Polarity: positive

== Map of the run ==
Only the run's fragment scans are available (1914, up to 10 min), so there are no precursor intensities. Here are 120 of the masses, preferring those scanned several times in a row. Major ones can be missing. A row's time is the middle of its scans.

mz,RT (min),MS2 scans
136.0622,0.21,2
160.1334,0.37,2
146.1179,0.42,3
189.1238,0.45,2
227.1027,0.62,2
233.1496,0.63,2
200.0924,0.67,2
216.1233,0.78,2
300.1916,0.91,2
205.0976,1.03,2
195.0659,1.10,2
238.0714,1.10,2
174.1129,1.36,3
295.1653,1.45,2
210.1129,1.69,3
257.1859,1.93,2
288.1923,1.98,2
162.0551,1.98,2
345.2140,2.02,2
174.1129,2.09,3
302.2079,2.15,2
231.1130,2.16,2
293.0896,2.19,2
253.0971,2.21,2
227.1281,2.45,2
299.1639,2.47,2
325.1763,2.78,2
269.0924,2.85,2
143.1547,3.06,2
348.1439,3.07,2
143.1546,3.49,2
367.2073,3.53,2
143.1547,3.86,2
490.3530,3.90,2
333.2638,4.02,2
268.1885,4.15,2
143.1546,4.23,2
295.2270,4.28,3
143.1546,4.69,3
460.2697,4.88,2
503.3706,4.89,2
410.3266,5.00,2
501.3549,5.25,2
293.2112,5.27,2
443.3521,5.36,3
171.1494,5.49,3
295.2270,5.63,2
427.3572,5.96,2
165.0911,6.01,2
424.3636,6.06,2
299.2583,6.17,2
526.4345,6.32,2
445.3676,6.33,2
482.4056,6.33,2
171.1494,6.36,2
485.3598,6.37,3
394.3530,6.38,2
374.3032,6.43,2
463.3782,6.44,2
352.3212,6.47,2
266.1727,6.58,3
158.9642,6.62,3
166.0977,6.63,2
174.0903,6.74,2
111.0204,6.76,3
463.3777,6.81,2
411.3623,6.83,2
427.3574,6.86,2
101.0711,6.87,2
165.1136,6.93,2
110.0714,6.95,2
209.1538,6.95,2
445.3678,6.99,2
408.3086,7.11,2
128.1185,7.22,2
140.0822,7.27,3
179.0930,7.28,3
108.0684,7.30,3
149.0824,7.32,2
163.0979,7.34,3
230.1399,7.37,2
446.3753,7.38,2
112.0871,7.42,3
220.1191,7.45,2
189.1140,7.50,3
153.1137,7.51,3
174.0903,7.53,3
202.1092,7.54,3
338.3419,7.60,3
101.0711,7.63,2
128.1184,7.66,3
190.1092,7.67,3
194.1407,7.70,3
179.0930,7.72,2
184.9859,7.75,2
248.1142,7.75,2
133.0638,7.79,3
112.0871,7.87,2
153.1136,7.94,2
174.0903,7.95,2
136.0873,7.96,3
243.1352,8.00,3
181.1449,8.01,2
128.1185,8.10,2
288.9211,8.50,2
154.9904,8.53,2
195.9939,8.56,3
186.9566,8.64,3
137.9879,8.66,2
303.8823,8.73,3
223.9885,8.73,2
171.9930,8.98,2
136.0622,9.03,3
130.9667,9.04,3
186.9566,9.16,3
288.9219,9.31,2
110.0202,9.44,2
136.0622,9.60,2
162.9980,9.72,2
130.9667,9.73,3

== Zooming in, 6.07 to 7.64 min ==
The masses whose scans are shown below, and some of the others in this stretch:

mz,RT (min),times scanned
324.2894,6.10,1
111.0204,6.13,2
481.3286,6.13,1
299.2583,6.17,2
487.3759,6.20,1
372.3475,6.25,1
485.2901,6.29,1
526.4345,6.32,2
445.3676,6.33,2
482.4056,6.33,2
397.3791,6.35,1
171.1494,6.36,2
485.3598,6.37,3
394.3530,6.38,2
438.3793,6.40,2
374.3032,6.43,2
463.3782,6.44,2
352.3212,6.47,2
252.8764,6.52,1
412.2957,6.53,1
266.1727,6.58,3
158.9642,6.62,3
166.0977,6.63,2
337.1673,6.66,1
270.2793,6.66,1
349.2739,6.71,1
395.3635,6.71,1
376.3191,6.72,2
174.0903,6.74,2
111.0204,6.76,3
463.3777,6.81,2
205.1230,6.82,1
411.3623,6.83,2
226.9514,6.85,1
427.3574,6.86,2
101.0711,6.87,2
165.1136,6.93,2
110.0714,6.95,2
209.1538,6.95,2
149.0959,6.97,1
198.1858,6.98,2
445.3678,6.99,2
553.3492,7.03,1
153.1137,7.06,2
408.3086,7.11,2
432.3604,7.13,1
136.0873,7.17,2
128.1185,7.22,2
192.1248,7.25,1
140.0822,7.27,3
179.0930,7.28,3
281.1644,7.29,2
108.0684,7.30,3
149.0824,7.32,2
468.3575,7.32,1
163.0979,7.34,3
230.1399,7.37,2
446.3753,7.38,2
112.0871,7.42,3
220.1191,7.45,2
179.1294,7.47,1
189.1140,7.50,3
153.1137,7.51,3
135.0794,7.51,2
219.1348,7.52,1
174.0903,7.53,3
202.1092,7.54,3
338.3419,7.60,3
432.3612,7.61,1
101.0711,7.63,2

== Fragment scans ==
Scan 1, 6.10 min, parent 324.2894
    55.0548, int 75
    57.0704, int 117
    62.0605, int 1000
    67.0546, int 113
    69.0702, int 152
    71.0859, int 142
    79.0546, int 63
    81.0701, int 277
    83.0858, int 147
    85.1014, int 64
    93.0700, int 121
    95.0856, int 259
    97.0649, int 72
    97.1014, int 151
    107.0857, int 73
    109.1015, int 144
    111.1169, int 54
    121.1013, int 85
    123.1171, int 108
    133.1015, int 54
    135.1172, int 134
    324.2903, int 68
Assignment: A weak lead: NAE 18:2, C20H37NO2, [M+H]+. Estimated probability 0.68.
Peak assignments:
- m/z 55.0548 C4H7+
- m/z 57.0704 C4H9+
- m/z 62.0605 C2H8NO+
- m/z 67.0546 C5H7+
- m/z 69.0702 C5H9+
- m/z 71.0859 C5H11+
- m/z 79.0546 C6H7+
- m/z 81.0701 C6H9+
- m/z 83.0858 C6H11+
- m/z 85.1014 C6H13+
- m/z 93.0700 C7H9+
- m/z 95.0856 C7H11+
- m/z 97.0649 C6H9O+
- m/z 97.1014 C7H13+
- m/z 107.0857 C8H11+
- m/z 109.1015 C8H13+
- m/z 111.1169 C8H15+
- m/z 121.1013 C9H13+
- m/z 123.1171 C9H15+
- m/z 133.1015 C10H13+
- m/z 135.1172 C10H15+
- m/z 324.2903 C20H38NO2+ precursor

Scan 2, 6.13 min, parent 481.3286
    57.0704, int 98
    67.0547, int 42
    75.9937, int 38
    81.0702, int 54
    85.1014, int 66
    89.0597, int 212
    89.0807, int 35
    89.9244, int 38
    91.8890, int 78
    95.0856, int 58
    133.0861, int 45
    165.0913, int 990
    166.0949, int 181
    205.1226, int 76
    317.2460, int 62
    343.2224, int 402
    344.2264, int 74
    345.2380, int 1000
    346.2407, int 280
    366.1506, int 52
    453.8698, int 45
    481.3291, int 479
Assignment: Best ion formula, uncertain: C29H46NaO4+.

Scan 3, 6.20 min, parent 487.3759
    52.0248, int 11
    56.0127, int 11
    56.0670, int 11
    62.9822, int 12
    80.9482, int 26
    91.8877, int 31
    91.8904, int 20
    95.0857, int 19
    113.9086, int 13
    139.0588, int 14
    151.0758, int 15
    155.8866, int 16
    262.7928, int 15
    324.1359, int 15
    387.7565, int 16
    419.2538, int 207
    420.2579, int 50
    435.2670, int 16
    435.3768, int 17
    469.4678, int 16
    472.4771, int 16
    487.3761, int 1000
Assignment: Low-mass fragments fit 151.0758 C9H11O2+, 95.0857 C7H11+, 56.0127 C2H2NO+. Formula: undetermined. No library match.

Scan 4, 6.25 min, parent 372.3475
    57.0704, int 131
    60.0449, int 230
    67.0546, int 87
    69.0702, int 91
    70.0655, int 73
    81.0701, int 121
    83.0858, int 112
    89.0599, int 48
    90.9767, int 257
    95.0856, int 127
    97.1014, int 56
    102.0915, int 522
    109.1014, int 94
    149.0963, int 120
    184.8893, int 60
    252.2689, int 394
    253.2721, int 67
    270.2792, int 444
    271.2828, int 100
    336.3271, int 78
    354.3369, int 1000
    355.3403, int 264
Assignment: Likely the lipid Cer 22:0;O2 (C22H45NO3, [M+H]+). Estimated probability 0.71.
Peak assignments:
- m/z 57.0704 C4H9+
- m/z 60.0449 C2H6NO+
- m/z 67.0546 C5H7+
- m/z 69.0702 C5H9+
- m/z 70.0655 C4H8N+
- m/z 81.0701 C6H9+
- m/z 83.0858 C6H11+
- m/z 95.0856 C7H11+
- m/z 97.1014 C7H13+
- m/z 102.0915 C5H12NO+
- m/z 109.1014 C8H13+
- m/z 149.0963 C10H13O+
- m/z 252.2689 C17H34N+
- m/z 270.2792 C17H36NO+
- m/z 336.3271 C22H42NO+ (2 H2O lost)
- m/z 354.3369 C22H44NO2+ (H2O lost)

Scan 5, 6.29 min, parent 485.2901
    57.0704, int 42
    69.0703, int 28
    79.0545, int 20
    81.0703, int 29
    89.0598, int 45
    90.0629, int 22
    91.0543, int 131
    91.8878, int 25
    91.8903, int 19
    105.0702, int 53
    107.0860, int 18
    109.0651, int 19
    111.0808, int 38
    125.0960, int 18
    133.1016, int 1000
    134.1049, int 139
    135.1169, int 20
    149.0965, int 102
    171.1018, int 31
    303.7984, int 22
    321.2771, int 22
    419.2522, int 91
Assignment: Likely CCCc1ccc(C2OC(C(O)CO)C3OC(c4ccc(CCC)cc4)OC(CCC)C3O2)cc1 (C29H40O6, [M+H]+). Estimated probability 0.72.
Peak assignments:
- m/z 57.0704 C4H9+
- m/z 91.0543 C7H7+ benzyl/tropylium
- m/z 105.0702 C8H9+
- m/z 133.1016 C10H13+
- m/z 149.0965 C10H13O+
Possible structures for C29H40O6 [M+H]+ (probability):
- CCCc1ccc(C2OC(C(O)CO)C3OC(c4ccc(CCC)cc4)OC(CCC)C3O2)cc1 (72%)
- none of these (28%)

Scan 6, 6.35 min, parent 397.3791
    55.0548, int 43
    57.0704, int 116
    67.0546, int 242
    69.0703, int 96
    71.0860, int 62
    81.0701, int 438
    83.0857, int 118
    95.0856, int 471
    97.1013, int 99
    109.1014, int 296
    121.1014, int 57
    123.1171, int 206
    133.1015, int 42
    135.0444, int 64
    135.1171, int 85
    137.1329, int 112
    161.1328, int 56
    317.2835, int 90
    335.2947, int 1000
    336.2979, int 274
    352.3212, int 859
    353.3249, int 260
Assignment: Best ion formula, uncertain: C24H49N2O2+. Another ion of the same compound would help confirm this. Estimated probability 0.78.
Peak assignments:
- m/z 55.0548 C4H7+
- m/z 57.0704 C4H9+
- m/z 67.0546 C5H7+
- m/z 69.0703 C5H9+
- m/z 71.0860 C5H11+
- m/z 81.0701 C6H9+
- m/z 83.0857 C6H11+
- m/z 95.0856 C7H11+
- m/z 97.1013 C7H13+
- m/z 109.1014 C8H13+
- m/z 121.1014 C9H13+
- m/z 123.1171 C9H15+
- m/z 133.1015 C10H13+
- m/z 135.1171 C10H15+
- m/z 137.1329 C10H17+
- m/z 161.1328 C12H17+
- m/z 352.3212 C22H42NO2+ (C2H7N lost)

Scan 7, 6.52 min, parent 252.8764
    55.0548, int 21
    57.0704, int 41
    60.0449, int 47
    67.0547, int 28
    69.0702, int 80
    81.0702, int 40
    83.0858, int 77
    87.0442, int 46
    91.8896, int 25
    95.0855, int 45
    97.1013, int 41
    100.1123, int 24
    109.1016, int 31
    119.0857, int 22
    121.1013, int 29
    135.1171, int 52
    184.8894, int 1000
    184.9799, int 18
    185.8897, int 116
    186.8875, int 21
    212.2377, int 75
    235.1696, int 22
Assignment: Formula: undetermined. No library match.

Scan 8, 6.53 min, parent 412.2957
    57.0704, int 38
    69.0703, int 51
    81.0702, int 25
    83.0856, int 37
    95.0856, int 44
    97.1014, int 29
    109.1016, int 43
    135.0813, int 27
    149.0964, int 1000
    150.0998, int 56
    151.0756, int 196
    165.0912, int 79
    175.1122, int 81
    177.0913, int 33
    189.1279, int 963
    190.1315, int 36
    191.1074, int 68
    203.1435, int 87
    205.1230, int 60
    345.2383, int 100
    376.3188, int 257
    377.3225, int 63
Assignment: Precursor loses HCl to 376.3188. Low-mass fragments fit 151.0756 C9H11O2+, 149.0964 C10H13O+, 69.0703 C5H9+. Formula candidates: C25H38N3O2+, score 0.17. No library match.

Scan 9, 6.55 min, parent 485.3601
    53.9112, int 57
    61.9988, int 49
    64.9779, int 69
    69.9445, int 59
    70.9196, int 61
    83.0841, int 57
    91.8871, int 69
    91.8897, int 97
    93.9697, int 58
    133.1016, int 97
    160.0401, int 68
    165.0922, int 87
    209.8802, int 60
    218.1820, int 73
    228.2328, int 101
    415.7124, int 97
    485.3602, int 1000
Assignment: Best ion formula, uncertain: C29H50NaO4+. Another ion of the same compound would help confirm this.

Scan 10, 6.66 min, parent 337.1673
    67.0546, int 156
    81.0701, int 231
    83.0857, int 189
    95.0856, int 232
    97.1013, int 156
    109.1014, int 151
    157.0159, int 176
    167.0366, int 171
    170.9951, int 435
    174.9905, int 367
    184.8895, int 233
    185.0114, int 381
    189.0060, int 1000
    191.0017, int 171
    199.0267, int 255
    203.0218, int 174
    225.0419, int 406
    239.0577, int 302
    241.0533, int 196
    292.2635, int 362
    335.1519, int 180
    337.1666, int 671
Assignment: Likely metal adduct ion. This scan alone may not settle the call. Estimated probability 0.86.

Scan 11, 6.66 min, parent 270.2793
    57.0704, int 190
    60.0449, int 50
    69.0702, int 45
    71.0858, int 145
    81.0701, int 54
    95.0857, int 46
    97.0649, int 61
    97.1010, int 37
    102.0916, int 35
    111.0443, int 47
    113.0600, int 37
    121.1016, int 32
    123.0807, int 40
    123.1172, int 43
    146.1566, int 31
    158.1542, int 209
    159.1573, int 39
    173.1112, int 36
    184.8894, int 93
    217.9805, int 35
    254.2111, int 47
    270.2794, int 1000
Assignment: Likely formula C17H35NO ([M+H]+, ion C17H36NO+). Estimated probability 0.76.
Peak assignments:
- m/z 57.0704 C4H9+
- m/z 60.0449 C2H6NO+
- m/z 69.0702 C5H9+
- m/z 71.0858 C5H11+
- m/z 81.0701 C6H9+
- m/z 95.0857 C7H11+
- m/z 97.0649 C6H9O+
- m/z 97.1010 C7H13+
- m/z 102.0916 C5H12NO+
- m/z 121.1016 C9H13+
- m/z 123.1172 C9H15+
- m/z 158.1542 C9H20NO+
- m/z 270.2794 C17H36NO+ precursor

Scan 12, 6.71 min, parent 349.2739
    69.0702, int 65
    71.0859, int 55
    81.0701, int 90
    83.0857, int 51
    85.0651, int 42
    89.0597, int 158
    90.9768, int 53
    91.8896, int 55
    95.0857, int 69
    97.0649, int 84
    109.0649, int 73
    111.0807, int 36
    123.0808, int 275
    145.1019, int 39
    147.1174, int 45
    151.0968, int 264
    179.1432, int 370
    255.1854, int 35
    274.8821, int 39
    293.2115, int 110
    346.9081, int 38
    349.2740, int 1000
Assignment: Likely formula C22H36O3 ([M+H]+, ion C22H37O3+). Estimated probability 0.81.
Peak assignments:
- m/z 69.0702 C5H9+
- m/z 71.0859 C5H11+
- m/z 81.0701 C6H9+
- m/z 83.0857 C6H11+
- m/z 85.0651 C5H9O+
- m/z 95.0857 C7H11+
- m/z 97.0649 C6H9O+
- m/z 109.0649 C7H9O+
- m/z 111.0807 C7H11O+
- m/z 123.0808 C8H11O+
- m/z 145.1019 C11H13+
- m/z 147.1174 C11H15+
- m/z 179.1432 C12H19O+
- m/z 293.2115 C18H29O3+ (C4H8 lost)
- m/z 349.2740 C22H37O3+ precursor
Possible structures for C22H36O3 [M+H]+ (probability):
- 12,15-Epoxy-13,14-dimethyleicosa-10,12,14-trienoic acid, CCCCCc1oc(C=CCCCCCCCCC(=O)O)c(C)c1C (29%)
- none of these (71%)

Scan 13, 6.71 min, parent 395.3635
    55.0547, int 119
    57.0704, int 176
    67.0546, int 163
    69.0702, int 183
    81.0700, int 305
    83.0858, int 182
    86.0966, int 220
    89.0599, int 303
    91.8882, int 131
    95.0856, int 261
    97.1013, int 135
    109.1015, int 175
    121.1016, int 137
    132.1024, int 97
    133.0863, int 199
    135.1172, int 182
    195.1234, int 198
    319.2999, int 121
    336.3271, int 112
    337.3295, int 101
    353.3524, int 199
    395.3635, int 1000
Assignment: Composition C24H47N2O2+; not identified further. This scan alone may not settle the call. Estimated probability 0.91.
Peak assignments:
- m/z 55.0547 C4H7+
- m/z 57.0704 C4H9+
- m/z 67.0546 C5H7+
- m/z 69.0702 C5H9+
- m/z 81.0700 C6H9+
- m/z 83.0858 C6H11+
- m/z 86.0966 C5H12N+
- m/z 95.0856 C7H11+
- m/z 97.1013 C7H13+
- m/z 109.1015 C8H13+
- m/z 121.1016 C9H13+
- m/z 132.1024 C6H14NO2+
- m/z 135.1172 C10H15+
- m/z 319.2999 C22H39O+ (C2H8N2O lost)
- m/z 336.3271 C22H42NO+ (C2H5NO lost)
- m/z 353.3524 C22H45N2O+ (C2H2O lost)
- m/z 395.3635 C24H47N2O2+ precursor

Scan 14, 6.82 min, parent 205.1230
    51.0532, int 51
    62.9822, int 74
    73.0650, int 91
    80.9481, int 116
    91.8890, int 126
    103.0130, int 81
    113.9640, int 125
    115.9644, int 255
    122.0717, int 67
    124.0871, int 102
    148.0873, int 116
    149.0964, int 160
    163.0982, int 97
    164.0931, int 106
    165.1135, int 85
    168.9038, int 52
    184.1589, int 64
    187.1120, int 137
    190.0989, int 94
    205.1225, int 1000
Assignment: Composition C13H17O2+; not identified further. This scan alone may not settle the call.

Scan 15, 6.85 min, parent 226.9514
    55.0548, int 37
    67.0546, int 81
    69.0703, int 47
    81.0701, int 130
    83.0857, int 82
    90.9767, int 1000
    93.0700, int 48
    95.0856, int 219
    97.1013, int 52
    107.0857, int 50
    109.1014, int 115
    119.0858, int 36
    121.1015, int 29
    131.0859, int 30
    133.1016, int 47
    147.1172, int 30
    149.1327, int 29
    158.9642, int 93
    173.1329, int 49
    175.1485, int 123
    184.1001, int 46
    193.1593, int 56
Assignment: Likely salt cluster ion. Estimated probability 0.95.

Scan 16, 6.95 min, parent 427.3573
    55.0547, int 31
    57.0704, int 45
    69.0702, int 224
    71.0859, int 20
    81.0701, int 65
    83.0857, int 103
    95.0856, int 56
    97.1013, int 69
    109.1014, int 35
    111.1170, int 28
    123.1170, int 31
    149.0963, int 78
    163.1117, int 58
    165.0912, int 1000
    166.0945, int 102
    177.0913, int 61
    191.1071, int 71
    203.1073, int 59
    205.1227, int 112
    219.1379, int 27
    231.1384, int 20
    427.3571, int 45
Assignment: Likely formula C29H46O2 ([M+H]+, ion C29H47O2+). Estimated probability 0.84.
Peak assignments:
- m/z 57.0704 C4H9+
- m/z 69.0702 C5H9+
- m/z 81.0701 C6H9+
- m/z 83.0857 C6H11+
- m/z 95.0856 C7H11+
- m/z 97.1013 C7H13+
- m/z 149.0963 C10H13O+
- m/z 163.1117 C11H15O+
- m/z 165.0912 C10H13O2+
- m/z 177.0913 C11H13O2+
- m/z 191.1071 C12H15O2+
- m/z 203.1073 C13H15O2+
- m/z 205.1227 C13H17O2+
- m/z 427.3571 C29H47O2+ precursor
Possible structures for C29H46O2 [M+H]+ (probability):
- CC(C)=CCCC(C)=CCCC(C)CCCC1(C)CCc2c(C)c(O)c(C)c(C)c2O1 (49%)
- none of these (51%)

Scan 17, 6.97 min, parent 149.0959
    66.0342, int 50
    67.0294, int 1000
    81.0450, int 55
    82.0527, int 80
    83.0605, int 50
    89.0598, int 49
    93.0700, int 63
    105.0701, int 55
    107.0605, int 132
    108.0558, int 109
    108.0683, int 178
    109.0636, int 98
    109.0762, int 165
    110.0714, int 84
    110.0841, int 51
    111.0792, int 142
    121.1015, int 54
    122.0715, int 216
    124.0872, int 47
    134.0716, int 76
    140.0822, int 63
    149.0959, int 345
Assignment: Best ion formula, uncertain: C10H13O+. Possibly formed in the source. Some main peaks are unassigned, so the spectrum may be mixed.

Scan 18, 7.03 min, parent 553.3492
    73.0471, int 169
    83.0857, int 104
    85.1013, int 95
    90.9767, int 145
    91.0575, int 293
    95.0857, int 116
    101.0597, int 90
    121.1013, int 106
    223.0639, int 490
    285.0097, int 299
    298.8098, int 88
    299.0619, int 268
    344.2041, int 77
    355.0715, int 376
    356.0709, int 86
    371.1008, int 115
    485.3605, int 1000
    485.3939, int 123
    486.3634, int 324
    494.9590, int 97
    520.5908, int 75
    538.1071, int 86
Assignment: Low-mass fragments fit 121.1013 C9H13+, 101.0597 C5H9O2+, 95.0857 C7H11+, 85.1013 C6H13+, 83.0857 C6H11+. Formula: undetermined. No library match.

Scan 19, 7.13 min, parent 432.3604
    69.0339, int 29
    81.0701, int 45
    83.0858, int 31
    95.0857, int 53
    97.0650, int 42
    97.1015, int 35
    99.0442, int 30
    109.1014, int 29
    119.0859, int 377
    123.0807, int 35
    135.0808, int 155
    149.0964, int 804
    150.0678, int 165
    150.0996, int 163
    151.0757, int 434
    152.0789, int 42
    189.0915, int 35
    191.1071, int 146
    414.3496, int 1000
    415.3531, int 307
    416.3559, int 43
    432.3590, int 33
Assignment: Precursor loses H2O to 414.3496. Low-mass fragments fit 151.0757 C9H11O2+, 149.0964 C10H13O+, 135.0808 C9H11O+, 119.0859 C9H11+, 95.0857 C7H11+. Formula candidates: C24H51NO3P+, score 0.14. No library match.

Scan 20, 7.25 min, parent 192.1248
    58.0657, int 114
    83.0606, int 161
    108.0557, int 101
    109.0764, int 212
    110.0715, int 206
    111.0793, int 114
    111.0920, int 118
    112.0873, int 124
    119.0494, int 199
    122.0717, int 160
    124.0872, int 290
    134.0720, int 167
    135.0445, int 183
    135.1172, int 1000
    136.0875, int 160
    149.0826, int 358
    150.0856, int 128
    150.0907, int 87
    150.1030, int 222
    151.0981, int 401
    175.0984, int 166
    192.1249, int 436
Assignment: Best ion formula, uncertain: C9H14N5+. Estimated probability 0.88.
Peak assignments:
- m/z 58.0657 C3H8N+
- m/z 83.0606 C4H7N2+
- m/z 108.0557 C5H6N3+ (C4H8N2 lost)
- m/z 109.0764 C6H9N2+ (C3H5N3 lost)
- m/z 110.0715 C5H8N3+ (C4H6N2 lost)
- m/z 111.0920 C6H11N2+ (C3H3N3 lost)
- m/z 112.0873 C5H10N3+ (C4H4N2 lost)
- m/z 122.0717 C6H8N3+ (C3H6N2 lost)
- m/z 124.0872 C6H10N3+ (C3H4N2 lost)
- m/z 134.0720 C7H8N3+ (C2H6N2 lost)
- m/z 136.0875 C7H10N3+ (C2H4N2 lost)
- m/z 149.0826 C7H9N4+ (C2H5N lost)
- m/z 150.1030 C8H12N3+ (CH2N2 lost)
- m/z 151.0981 C7H11N4+ (C2H3N lost)
- m/z 175.0984 C9H11N4+ (NH3 lost)
- m/z 192.1249 C9H14N5+ precursor

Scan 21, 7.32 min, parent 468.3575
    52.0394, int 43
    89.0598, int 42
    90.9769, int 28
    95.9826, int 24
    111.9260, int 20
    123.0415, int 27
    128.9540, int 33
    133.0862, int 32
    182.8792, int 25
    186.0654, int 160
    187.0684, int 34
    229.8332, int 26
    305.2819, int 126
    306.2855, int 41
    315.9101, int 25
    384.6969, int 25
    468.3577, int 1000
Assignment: Low-mass fragments fit 133.0862 C6H13O3+, 89.0598 C4H9O2+. Possible markers: 133.0862 (polyethylene glycol unit), 89.0598 (polyethylene glycol unit). Formula: undetermined. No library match.

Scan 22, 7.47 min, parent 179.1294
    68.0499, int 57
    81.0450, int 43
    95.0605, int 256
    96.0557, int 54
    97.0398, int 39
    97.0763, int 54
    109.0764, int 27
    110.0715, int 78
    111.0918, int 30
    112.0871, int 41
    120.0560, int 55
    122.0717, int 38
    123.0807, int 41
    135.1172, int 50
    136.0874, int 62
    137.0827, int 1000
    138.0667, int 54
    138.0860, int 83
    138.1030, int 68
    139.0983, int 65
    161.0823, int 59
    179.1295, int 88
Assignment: Likely formula C9H14N4 ([M+H]+, ion C9H15N4+). Estimated probability 0.71.
Peak assignments:
- m/z 68.0499 C4H6N+
- m/z 81.0450 C4H5N2+ (C5H10N2 lost)
- m/z 95.0605 C5H7N2+ (C4H8N2 lost)
- m/z 96.0557 C4H6N3+ (C5H9N lost)
- m/z 97.0763 C5H9N2+ (C4H6N2 lost)
- m/z 110.0715 C5H8N3+ (C4H7N lost)
- m/z 112.0871 C5H10N3+ (C4H5N lost)
- m/z 120.0560 C6H6N3+ (C3H9N lost)
- m/z 136.0874 C7H10N3+ (C2H5N lost)
- m/z 137.0827 C6H9N4+ (C3H6 lost)
- m/z 138.1030 C7H12N3+ (C2H3N lost)
- m/z 139.0983 C6H11N4+ (C3H4 lost)
- m/z 179.1295 C9H15N4+ precursor

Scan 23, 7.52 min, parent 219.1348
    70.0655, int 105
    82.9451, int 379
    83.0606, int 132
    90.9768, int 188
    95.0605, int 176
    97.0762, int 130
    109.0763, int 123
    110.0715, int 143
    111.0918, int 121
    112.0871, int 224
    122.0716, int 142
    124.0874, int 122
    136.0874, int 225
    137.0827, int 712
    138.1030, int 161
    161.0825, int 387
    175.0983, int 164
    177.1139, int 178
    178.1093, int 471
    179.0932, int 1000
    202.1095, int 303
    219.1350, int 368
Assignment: Composition C10H15N6+; not identified further. Estimated probability 0.97.
Peak assignments:
- m/z 70.0655 C4H8N+
- m/z 83.0606 C4H7N2+
- m/z 95.0605 C5H7N2+
- m/z 97.0762 C5H9N2+
- m/z 109.0763 C6H9N2+
- m/z 110.0715 C5H8N3+
- m/z 111.0918 C6H11N2+
- m/z 112.0871 C5H10N3+
- m/z 122.0716 C6H8N3+ (C4H7N3 lost)
- m/z 124.0874 C6H10N3+ (C4H5N3 lost)
- m/z 136.0874 C7H10N3+ (C3H5N3 lost)
- m/z 137.0827 C6H9N4+ (C4H6N2 lost)
- m/z 138.1030 C7H12N3+ (C3H3N3 lost)
- m/z 161.0825 C8H9N4+ (C2H6N2 lost)
- m/z 175.0983 C9H11N4+ (CH4N2 lost)
- m/z 178.1093 C8H12N5+ (C2H3N lost)
- m/z 202.1095 C10H12N5+ (NH3 lost)
- m/z 219.1350 C10H15N6+ precursor

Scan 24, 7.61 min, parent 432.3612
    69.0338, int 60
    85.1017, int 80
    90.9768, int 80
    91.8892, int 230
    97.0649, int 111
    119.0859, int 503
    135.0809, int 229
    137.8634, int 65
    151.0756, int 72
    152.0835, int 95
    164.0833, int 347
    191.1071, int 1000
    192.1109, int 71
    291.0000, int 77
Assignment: Low-mass fragments fit 151.0756 C9H11O2+, 135.0809 C9H11O+, 119.0859 C9H11+, 97.0649 C6H9O+, 85.1017 C6H13+, 69.0338 C4H5O+. Formula: undetermined. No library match.

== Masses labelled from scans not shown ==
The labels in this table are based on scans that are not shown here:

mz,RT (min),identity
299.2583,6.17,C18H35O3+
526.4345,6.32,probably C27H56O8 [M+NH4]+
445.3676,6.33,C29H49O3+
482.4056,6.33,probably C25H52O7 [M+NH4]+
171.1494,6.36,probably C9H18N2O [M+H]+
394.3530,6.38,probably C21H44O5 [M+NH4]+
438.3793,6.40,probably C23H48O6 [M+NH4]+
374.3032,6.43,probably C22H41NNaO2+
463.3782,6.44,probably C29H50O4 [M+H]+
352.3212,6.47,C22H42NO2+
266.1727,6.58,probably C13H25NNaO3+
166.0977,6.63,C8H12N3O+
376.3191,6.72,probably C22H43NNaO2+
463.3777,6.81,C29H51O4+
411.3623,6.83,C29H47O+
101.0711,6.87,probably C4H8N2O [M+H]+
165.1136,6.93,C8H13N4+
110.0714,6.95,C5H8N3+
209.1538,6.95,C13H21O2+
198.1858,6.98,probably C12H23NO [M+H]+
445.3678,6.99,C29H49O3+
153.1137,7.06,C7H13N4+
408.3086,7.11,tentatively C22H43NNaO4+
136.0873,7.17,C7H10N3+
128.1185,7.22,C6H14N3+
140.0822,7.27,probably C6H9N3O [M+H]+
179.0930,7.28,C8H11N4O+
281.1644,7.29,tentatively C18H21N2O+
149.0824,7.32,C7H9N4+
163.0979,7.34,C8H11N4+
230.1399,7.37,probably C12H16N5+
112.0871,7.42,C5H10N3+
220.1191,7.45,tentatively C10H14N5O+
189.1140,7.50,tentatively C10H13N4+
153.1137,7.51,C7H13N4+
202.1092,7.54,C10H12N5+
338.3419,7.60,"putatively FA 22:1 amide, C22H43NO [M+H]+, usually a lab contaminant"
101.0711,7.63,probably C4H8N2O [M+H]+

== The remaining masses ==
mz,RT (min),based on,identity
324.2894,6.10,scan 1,"tentatively NAE 18:2, C20H37NO2 [M+H]+"
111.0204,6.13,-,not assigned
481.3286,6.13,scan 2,tentatively C29H46NaO4+
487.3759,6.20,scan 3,not assigned
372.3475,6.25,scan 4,"likely Cer 22:0;O2, C22H45NO3 [M+H]+"
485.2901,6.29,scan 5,"likely CCCc1ccc(C2OC(C(O)CO)C3OC(c4ccc(CCC)cc4)OC(CCC)C3O2)cc1, C29H40O6 [M+H]+"
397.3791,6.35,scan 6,tentatively C24H49N2O2+
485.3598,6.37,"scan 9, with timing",probably [M+Na]+ of the molecule that gives 463.3782 (C29H50O4)
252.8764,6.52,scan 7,not assigned
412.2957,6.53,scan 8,not assigned
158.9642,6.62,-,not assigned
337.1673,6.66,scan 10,probably a metal adduct ion
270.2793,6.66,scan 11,probably C17H35NO [M+H]+
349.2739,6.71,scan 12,probably C22H36O3 [M+H]+
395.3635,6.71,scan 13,probably C24H47N2O2+
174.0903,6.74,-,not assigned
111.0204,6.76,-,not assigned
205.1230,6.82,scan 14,probably C13H17O2+
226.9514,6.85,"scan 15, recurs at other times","probably a salt cluster ion (perhaps background, or a peak's tail)"
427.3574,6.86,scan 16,probably C29H46O2 [M+H]+
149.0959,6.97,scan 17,tentatively C10H13O+ (the spectrum may be mixed)
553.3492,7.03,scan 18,not assigned
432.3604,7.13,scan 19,not assigned
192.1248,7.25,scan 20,tentatively C9H14N5+
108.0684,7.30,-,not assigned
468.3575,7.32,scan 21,not assigned
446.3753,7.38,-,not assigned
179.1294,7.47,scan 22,probably C9H14N4 [M+H]+
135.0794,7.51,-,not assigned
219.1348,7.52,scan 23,C10H15N6+
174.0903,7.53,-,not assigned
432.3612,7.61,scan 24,not assigned

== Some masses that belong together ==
- At 6.44 min, 2 masses probably come from one molecule, C29H50O4: 463.3782 [M+H]+ and 485.3598 [M+Na]+.